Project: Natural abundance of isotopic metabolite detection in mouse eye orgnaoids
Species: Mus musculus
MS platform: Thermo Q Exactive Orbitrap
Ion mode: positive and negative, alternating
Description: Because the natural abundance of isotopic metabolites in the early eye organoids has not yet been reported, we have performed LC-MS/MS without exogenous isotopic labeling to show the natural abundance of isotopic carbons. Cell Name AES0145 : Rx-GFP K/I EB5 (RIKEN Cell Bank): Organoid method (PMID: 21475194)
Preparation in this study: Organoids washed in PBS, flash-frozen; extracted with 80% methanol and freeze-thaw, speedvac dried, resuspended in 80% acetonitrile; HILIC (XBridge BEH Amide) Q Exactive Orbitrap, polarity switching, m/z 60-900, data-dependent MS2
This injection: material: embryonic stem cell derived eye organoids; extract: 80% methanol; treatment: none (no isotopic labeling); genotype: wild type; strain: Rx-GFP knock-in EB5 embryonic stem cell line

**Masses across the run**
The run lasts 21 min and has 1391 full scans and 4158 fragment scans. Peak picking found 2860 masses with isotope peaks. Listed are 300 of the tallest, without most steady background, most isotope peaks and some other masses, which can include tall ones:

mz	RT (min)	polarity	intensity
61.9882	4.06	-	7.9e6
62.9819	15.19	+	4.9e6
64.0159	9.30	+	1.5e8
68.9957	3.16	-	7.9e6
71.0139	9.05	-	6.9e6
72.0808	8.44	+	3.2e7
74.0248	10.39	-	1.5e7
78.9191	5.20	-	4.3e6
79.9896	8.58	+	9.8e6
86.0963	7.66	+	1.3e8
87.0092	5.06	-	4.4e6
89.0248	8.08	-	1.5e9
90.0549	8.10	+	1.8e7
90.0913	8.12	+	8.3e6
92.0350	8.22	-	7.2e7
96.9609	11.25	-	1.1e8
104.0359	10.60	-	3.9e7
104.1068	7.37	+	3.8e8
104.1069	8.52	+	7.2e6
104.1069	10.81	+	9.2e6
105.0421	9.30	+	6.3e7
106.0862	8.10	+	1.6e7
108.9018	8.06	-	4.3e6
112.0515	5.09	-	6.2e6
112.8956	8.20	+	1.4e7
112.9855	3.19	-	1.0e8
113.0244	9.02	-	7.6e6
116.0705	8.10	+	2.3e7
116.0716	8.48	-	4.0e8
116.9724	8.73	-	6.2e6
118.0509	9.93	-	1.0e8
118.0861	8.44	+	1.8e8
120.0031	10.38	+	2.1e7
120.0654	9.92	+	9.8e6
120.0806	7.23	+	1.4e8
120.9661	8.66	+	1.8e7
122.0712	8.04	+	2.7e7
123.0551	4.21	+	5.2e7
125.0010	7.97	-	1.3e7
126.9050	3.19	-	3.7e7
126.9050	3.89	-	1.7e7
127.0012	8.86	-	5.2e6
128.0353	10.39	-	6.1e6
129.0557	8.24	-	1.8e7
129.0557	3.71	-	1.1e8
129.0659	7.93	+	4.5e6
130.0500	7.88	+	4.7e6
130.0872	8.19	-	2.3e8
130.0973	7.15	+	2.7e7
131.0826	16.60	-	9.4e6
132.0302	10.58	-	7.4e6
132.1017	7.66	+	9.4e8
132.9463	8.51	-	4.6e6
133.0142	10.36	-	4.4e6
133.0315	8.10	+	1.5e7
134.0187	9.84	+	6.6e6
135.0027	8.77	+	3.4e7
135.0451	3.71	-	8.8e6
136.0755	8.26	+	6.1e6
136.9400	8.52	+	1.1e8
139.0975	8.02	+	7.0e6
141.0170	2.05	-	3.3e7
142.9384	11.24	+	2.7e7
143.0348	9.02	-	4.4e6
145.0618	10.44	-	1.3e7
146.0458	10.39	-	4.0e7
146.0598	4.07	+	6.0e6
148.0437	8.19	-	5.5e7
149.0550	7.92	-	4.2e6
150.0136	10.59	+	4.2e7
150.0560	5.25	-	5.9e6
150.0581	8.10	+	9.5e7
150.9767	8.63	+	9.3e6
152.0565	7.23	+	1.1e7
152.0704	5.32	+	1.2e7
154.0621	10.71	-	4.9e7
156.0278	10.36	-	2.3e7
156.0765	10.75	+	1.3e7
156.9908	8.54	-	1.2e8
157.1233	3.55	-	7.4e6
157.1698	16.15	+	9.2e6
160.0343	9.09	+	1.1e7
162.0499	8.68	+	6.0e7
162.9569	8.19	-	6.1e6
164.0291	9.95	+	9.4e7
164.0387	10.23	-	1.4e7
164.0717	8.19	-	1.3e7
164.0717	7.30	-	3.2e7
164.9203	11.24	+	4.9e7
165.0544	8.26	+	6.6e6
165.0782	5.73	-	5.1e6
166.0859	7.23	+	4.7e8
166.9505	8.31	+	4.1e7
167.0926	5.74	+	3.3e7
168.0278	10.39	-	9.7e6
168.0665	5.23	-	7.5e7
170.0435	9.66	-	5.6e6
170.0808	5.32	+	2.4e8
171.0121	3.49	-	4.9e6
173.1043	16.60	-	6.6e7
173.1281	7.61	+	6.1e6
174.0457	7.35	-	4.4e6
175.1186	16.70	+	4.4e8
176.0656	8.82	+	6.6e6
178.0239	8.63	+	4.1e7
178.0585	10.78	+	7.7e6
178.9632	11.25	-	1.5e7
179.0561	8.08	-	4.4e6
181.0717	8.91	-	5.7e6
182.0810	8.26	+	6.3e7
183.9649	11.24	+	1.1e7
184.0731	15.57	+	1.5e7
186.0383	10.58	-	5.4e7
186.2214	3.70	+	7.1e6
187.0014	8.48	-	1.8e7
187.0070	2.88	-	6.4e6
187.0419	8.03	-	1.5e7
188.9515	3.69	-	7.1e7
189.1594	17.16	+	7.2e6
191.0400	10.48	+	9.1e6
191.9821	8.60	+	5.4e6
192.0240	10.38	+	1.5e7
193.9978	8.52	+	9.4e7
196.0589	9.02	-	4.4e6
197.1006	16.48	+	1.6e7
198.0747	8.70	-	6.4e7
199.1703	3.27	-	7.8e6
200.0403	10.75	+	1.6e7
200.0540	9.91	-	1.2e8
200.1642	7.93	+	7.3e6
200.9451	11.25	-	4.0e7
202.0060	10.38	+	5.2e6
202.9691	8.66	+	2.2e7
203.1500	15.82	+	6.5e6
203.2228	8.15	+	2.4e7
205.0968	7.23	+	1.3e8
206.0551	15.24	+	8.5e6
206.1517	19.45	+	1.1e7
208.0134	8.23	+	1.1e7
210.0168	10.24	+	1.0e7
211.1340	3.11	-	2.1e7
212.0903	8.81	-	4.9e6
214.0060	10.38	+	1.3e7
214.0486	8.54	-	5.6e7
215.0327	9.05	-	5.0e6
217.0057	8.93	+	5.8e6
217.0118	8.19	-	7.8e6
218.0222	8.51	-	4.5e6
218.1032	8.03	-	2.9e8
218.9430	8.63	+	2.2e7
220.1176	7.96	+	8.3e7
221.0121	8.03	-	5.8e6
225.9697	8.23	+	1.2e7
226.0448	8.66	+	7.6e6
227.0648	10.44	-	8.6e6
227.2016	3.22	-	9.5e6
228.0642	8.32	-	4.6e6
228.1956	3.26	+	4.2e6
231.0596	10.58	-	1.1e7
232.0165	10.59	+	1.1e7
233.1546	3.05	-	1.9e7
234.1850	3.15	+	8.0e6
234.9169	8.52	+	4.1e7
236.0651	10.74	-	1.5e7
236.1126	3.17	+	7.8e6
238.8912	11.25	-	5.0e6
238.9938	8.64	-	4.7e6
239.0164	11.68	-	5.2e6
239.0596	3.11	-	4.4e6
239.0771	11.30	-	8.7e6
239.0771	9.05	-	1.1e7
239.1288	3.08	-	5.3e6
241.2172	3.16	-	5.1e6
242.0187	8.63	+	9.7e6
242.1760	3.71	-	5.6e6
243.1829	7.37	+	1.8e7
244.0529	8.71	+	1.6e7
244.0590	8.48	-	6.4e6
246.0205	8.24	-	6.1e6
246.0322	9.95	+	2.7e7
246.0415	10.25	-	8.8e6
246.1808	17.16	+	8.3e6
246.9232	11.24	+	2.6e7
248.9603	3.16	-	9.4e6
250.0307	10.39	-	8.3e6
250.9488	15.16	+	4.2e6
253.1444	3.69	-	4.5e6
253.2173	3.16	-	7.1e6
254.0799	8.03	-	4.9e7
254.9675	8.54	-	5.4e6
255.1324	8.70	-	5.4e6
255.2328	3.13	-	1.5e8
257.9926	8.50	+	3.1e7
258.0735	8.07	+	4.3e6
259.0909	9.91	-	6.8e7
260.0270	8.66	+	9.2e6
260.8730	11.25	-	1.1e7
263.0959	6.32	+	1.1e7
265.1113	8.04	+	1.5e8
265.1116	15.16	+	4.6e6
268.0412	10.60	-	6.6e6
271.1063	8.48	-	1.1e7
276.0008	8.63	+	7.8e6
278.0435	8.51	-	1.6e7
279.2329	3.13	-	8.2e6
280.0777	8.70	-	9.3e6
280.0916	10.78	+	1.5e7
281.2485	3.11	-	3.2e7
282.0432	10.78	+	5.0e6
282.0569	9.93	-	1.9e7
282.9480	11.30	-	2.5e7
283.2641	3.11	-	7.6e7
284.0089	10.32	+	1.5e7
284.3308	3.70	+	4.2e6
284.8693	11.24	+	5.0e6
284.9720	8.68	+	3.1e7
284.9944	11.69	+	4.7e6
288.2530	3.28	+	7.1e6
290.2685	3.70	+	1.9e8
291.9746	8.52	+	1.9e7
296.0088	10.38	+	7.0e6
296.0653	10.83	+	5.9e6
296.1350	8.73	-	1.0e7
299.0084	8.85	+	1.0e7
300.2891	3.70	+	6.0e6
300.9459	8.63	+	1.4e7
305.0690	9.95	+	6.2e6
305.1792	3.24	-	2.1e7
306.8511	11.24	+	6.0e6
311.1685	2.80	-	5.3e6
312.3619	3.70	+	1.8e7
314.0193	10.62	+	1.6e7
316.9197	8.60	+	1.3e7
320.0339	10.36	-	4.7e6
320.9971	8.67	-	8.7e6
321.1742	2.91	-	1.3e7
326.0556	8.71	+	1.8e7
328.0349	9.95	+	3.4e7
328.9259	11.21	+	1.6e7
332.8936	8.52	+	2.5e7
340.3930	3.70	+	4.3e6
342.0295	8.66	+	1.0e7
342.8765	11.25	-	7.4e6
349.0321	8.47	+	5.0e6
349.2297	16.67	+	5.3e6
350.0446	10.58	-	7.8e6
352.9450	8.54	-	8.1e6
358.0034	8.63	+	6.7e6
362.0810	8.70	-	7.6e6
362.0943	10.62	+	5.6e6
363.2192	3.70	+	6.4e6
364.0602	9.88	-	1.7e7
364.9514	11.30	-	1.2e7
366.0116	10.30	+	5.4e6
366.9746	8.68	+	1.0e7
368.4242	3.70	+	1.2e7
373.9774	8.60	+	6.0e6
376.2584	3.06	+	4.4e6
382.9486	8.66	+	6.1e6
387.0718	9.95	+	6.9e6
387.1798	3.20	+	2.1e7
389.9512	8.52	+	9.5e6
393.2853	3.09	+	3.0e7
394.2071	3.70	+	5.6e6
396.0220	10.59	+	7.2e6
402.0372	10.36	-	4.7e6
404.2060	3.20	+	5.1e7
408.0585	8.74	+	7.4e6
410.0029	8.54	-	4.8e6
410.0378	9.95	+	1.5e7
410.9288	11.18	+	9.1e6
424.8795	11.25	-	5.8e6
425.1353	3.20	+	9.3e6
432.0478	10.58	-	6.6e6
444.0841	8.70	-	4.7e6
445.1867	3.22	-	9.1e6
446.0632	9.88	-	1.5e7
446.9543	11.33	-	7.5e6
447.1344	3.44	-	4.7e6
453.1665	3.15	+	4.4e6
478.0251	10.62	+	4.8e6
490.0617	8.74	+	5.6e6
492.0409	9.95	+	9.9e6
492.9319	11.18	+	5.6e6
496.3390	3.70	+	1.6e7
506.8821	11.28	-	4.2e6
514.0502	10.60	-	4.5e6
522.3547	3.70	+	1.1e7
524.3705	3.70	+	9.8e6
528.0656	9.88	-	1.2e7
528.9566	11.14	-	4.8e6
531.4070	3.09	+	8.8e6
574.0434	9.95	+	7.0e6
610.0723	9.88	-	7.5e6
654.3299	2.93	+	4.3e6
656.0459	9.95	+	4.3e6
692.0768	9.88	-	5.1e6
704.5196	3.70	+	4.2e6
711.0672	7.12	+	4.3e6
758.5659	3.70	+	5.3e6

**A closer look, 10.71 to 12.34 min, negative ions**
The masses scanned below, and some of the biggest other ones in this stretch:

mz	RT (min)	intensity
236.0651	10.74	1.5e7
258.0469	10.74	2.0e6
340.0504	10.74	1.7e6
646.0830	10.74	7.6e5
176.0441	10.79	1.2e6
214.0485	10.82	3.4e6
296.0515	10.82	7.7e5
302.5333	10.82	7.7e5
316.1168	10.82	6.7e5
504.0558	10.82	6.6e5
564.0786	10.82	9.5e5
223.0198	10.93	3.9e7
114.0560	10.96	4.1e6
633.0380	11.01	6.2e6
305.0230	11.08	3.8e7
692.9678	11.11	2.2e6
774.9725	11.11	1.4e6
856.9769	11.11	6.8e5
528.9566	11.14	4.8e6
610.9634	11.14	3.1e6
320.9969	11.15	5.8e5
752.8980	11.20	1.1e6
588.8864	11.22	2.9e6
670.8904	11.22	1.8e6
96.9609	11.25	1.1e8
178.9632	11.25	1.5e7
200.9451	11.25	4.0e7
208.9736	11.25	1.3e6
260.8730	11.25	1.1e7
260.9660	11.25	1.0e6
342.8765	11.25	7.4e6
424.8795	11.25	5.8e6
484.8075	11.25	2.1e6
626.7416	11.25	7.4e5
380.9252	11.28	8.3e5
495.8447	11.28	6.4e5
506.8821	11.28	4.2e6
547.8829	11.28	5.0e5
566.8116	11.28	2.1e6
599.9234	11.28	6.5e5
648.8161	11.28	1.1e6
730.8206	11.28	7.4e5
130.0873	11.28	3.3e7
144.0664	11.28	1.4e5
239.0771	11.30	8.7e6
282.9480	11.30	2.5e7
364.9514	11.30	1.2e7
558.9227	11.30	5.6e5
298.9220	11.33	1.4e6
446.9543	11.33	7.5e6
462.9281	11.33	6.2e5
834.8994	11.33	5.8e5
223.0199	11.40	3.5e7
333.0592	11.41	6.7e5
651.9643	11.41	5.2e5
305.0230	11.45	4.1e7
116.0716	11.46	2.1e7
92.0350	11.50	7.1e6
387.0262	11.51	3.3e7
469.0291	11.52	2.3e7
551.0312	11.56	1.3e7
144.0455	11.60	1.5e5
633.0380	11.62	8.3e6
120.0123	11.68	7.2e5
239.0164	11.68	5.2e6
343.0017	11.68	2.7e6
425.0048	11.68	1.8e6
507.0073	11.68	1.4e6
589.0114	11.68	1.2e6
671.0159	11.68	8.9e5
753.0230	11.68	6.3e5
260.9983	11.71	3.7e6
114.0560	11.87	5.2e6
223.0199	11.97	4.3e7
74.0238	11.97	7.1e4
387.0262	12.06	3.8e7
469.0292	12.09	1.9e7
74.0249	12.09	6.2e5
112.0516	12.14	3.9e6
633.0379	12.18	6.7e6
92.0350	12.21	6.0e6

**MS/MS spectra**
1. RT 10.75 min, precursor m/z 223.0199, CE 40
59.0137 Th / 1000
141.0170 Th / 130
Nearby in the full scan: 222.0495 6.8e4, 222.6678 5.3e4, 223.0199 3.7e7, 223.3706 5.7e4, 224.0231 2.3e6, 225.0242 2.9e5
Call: Probably not a sample metabolite as such: salt cluster ion, C6H9O6Na2-.

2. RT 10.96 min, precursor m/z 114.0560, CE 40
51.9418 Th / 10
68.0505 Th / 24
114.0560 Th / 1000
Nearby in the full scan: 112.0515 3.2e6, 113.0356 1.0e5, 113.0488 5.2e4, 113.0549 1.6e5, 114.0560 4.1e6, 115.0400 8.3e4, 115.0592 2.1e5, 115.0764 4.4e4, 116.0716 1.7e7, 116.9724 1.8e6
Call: Tentative composition C5H8NO2-. This scan alone may not settle the call.
Fragment ions: m/z 114.0560 precursor; m/z 68.0505 C4H6N- loss of CH2O2

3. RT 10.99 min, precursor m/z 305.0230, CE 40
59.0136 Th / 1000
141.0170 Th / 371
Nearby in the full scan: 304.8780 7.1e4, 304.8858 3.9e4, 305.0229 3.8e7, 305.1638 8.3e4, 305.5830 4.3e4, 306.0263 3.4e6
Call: Probably not a sample metabolite as such: salt cluster ion, C8H12O8Na3-.

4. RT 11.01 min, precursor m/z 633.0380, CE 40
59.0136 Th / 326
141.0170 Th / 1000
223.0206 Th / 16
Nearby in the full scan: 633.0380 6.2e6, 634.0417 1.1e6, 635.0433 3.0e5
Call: Probably not a sample metabolite as such: salt cluster ion, C16H24O16Na7-.

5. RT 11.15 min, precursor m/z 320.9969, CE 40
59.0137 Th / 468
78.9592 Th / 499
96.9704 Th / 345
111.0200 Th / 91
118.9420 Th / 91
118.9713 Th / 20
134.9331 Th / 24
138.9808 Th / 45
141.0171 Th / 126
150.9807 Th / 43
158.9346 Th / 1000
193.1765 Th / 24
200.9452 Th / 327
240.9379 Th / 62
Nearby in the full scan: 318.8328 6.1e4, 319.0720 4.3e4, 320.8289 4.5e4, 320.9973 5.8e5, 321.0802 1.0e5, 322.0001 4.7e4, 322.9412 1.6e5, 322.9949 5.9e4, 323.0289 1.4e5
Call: Probably not a sample metabolite as such: salt cluster ion, C6H12O10PNa2-.

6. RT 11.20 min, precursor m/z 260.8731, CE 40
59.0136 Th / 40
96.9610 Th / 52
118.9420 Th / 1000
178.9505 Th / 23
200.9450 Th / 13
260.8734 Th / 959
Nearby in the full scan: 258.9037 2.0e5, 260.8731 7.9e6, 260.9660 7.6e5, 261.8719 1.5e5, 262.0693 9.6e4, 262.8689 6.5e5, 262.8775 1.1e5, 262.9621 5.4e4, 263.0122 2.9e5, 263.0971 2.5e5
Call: Likely inorganic or metal-containing ion.

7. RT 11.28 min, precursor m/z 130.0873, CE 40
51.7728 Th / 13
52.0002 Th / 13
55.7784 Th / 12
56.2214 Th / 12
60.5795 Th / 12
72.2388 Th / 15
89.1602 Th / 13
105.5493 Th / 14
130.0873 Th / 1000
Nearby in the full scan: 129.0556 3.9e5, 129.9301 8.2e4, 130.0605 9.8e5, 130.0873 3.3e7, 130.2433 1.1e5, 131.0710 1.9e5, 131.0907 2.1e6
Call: Ion formula C6H12NO2-; adduct and structure open. This scan alone may not settle the call.

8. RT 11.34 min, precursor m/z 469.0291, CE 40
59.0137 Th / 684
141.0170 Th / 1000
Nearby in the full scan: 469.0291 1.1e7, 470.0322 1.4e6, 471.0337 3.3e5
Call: Probably not a sample metabolite as such: salt cluster ion, C12H18O12Na5-.

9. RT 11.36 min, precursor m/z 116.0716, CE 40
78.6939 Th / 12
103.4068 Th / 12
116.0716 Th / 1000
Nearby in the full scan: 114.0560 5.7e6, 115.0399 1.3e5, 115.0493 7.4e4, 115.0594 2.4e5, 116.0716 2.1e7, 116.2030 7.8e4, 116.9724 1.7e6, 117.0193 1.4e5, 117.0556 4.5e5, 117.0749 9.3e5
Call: Tentative composition C5H10NO2-. This scan alone may not settle the call.

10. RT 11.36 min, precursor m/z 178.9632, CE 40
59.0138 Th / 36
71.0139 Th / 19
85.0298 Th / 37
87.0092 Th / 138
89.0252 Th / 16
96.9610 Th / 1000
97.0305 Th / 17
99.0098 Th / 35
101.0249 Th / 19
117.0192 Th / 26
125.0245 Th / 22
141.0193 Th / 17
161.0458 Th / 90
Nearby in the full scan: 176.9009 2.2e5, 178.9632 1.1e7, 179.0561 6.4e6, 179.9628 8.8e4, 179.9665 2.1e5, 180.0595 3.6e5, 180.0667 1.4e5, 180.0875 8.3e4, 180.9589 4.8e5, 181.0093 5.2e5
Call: Probably not a sample metabolite as such: salt cluster ion, C2H4O6SNa-.

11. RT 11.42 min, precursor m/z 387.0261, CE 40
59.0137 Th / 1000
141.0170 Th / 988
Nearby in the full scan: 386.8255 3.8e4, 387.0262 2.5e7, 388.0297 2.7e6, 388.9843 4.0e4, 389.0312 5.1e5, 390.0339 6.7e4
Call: Probably not a sample metabolite as such: salt cluster ion, C10H15O10Na4-.

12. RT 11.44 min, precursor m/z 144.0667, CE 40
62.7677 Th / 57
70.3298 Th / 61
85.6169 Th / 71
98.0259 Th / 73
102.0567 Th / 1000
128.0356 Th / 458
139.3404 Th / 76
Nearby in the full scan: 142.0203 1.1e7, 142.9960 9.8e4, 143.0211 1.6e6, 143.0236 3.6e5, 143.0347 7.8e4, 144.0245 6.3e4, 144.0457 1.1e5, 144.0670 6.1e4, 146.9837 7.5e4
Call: Ion C6H10NO3-, likely [M-H]- of C6H11NO3; structure open. Likely class: Carboxylic acids and derivatives. The spectrum may be mixed.
Fragment ions: m/z 128.0356 C5H6NO3- loss of CH4; m/z 102.0567 C4H8NO2- loss of C2H2O
Possible structures for C6H11NO3 [M-H]- (probability): 2-acetamidobutanoic acid, CCC(NC(C)=O)C(=O)O 0.08; 2-amino-5-hydroxyhex-5-enoic acid, C=C(O)CCC(N)C(=O)O 0.06; 4-acetamidobutanoate, CC(=O)NCCCC(=O)O 0.03; other 0.83

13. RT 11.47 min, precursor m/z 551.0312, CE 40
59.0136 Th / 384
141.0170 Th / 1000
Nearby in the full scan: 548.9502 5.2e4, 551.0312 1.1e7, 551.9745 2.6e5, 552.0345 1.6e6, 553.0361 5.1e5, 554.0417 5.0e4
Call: Probably not a sample metabolite as such: salt cluster ion, C14H21O14Na6-.

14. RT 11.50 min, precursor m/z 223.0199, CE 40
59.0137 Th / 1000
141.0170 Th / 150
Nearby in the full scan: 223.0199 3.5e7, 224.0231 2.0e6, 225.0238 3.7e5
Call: Probably not a sample metabolite as such: salt cluster ion, C6H9O6Na2-.

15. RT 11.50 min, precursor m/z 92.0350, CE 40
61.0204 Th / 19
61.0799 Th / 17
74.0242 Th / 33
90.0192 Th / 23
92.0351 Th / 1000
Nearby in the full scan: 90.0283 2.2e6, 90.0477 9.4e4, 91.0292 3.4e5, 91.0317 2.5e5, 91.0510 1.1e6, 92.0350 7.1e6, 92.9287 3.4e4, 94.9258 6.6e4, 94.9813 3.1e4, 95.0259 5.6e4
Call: Tentative composition C2H6NO3-.

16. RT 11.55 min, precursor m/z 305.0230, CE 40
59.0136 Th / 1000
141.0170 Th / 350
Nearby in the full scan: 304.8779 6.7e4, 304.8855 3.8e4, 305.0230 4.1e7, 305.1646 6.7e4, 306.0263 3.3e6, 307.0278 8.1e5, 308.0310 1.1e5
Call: Probably not a sample metabolite as such: salt cluster ion, C8H12O8Na3-.

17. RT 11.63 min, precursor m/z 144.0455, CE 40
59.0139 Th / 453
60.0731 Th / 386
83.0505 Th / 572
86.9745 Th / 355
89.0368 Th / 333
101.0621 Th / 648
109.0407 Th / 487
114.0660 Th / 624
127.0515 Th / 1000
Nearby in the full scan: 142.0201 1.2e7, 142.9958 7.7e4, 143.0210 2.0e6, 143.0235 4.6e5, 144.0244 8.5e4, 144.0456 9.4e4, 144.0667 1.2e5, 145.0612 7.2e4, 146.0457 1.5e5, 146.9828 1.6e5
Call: Tentative composition C9H6NO-. Much of the strong signal is not assigned to this ion. The spectrum may be mixed.

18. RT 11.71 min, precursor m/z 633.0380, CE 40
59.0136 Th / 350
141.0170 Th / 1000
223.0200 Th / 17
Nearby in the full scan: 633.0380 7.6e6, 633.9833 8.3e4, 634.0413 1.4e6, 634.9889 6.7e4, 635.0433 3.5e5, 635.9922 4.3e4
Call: Probably not a sample metabolite as such: salt cluster ion, C16H24O16Na7-.

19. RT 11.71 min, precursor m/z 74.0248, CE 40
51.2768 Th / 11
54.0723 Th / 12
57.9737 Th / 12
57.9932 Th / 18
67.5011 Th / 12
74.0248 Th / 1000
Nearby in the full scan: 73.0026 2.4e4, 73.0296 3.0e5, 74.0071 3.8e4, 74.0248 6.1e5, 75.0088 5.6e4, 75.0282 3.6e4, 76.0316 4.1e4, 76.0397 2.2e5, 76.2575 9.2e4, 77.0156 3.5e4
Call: Ion C2H4NO2-, likely [M-H]- of C2H5NO2; structure open.

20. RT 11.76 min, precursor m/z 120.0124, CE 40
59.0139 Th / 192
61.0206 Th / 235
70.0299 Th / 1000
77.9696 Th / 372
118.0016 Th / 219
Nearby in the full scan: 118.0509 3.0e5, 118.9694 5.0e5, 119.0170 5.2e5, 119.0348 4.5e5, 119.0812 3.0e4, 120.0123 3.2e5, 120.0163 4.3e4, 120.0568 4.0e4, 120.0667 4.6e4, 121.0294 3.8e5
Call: Tentative composition C3H6NO2S-.
Fragment ions: m/z 70.0299 C3H4NO- loss of H2OS; m/z 59.0139 C2H3O2- loss of CH3NS

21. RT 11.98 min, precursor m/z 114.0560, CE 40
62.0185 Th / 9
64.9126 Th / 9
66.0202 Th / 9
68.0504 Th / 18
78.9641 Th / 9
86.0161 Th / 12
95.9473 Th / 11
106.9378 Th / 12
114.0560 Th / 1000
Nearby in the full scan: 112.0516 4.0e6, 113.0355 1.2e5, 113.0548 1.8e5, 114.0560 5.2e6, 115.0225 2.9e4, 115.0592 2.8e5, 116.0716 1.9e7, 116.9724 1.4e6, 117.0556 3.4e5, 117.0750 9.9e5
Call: Ion formula C5H8NO2-; adduct and structure open.

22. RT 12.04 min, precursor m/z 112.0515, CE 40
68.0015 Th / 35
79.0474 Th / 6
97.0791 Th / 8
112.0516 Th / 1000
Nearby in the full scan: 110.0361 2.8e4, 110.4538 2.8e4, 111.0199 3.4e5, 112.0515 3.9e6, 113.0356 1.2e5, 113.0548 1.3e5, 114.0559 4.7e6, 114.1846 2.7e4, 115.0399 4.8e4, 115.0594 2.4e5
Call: Ion formula C4H6N3O-; adduct and structure open.
Fragment ions: m/z 112.0516 precursor; m/z 68.0015 C2N2O-•

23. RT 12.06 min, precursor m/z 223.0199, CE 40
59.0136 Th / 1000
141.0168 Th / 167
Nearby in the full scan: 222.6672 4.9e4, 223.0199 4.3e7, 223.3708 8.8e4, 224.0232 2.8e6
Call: Probably not a sample metabolite as such: salt cluster ion, C6H9O6Na2-.

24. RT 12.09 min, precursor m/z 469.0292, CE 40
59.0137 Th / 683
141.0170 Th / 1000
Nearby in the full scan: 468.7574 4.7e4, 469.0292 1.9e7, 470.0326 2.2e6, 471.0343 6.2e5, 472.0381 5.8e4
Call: Probably not a sample metabolite as such: salt cluster ion, C12H18O12Na5-.

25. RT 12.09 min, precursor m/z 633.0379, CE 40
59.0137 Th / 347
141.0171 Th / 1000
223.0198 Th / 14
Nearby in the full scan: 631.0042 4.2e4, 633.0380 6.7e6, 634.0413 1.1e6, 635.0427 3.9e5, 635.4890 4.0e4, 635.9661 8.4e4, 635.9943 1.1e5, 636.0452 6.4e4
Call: Probably not a sample metabolite as such: salt cluster ion, C16H24O16Na7-.

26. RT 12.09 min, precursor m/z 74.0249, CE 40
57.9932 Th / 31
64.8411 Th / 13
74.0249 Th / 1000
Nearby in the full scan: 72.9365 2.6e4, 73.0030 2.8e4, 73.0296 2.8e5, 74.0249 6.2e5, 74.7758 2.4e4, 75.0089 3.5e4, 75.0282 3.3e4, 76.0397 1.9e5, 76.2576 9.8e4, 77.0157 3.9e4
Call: Ion formula C2H4NO2-; adduct and structure open. May be an in-source fragment.
Fragment ions: m/z 74.0249 precursor; m/z 57.9932 CNO2- loss of CH4

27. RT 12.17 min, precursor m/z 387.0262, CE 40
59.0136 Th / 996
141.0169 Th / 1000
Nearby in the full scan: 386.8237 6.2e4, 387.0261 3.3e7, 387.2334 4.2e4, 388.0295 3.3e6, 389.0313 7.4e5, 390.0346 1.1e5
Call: Probably not a sample metabolite as such: salt cluster ion, C10H15O10Na4-.

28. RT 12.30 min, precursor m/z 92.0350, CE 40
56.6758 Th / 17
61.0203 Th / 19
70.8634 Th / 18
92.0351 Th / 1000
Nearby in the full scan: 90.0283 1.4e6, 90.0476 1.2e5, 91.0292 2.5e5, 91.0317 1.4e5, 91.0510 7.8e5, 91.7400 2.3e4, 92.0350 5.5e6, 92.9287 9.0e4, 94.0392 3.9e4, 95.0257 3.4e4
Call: Tentative composition C2H6NO3-. This scan alone may not settle the call.

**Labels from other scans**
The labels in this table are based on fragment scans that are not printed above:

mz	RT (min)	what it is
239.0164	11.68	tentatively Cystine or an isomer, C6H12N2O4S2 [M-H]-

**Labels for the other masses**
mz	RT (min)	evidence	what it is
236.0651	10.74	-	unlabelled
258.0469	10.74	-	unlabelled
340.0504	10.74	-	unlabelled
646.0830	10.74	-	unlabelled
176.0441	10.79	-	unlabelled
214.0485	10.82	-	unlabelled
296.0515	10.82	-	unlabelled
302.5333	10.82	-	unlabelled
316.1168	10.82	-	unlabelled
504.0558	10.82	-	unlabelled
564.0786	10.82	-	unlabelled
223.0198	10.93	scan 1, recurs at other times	probably a salt cluster ion (perhaps background, or a peak's tail)
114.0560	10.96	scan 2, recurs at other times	tentatively C5H8NO2- (perhaps background, or a peak's tail)
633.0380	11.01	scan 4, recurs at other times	probably a salt cluster ion (perhaps background, or a peak's tail)
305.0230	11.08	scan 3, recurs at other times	probably a salt cluster ion (perhaps background, or a peak's tail)
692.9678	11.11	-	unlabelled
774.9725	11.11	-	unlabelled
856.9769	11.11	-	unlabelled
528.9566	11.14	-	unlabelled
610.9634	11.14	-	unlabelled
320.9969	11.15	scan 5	probably a salt cluster ion
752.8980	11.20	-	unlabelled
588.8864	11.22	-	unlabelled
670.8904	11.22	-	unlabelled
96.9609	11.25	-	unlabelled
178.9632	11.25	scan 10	probably a salt cluster ion
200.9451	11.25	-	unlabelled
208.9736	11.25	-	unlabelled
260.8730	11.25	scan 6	probably an inorganic or metal-containing ion
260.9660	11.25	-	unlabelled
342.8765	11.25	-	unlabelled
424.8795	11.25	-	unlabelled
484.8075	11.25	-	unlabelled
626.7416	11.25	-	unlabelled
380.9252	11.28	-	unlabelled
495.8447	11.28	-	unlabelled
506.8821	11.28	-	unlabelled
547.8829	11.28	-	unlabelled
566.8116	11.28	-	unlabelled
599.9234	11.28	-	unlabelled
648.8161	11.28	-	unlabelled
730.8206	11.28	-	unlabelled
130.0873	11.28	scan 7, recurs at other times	probably C6H12NO2- (perhaps background, or a peak's tail)
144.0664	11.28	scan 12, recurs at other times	probably C6H11NO3 [M-H]- (the spectrum may be mixed) (perhaps background, or a peak's tail)
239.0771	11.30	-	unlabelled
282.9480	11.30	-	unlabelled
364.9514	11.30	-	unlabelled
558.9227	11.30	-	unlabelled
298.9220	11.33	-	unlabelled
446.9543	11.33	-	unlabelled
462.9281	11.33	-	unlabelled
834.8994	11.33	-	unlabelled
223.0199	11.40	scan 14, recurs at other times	probably a salt cluster ion (perhaps background, or a peak's tail)
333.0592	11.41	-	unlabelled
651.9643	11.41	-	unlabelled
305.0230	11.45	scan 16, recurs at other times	probably a salt cluster ion (perhaps background, or a peak's tail)
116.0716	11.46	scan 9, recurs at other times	tentatively C5H10NO2- (perhaps background, or a peak's tail)
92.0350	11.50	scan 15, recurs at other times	tentatively C2H6NO3- (perhaps background, or a peak's tail)
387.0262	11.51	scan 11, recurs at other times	probably a salt cluster ion (perhaps background, or a peak's tail)
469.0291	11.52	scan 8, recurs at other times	probably a salt cluster ion (perhaps background, or a peak's tail)
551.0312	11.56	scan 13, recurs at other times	probably a salt cluster ion (perhaps background, or a peak's tail)
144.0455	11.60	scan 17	tentatively C9H6NO- (the spectrum may be mixed)
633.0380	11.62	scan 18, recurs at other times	probably a salt cluster ion (perhaps background, or a peak's tail)
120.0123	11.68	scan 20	tentatively C3H6NO2S-
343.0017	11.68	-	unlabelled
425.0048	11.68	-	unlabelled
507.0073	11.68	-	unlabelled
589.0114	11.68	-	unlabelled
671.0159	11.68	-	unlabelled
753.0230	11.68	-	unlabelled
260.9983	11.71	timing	probably [M+Na-2H]- of the molecule that gives 239.0164 (tentatively Cystine or an isomer)
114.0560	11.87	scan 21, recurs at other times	probably C5H8NO2- (perhaps background, or a peak's tail)
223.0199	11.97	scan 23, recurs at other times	probably a salt cluster ion (perhaps background, or a peak's tail)
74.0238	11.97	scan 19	probably C2H5NO2 [M-H]-
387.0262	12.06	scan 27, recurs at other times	probably a salt cluster ion (perhaps background, or a peak's tail)
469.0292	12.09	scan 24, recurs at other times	probably a salt cluster ion (perhaps background, or a peak's tail)
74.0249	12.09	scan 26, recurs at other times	probably C2H4NO2- (perhaps background, or a peak's tail)
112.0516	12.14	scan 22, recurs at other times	C4H6N3O- (perhaps background, or a peak's tail)
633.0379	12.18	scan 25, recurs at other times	probably a salt cluster ion (perhaps background, or a peak's tail)
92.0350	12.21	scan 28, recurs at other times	tentatively C2H6NO3- (perhaps background, or a peak's tail)

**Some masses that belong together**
- At 11.68 min, 2 masses probably come from one molecule, tentatively Cystine or an isomer (C6H12N2O4S2): 239.0164 [M-H]- and 260.9983 [M+Na-2H]-.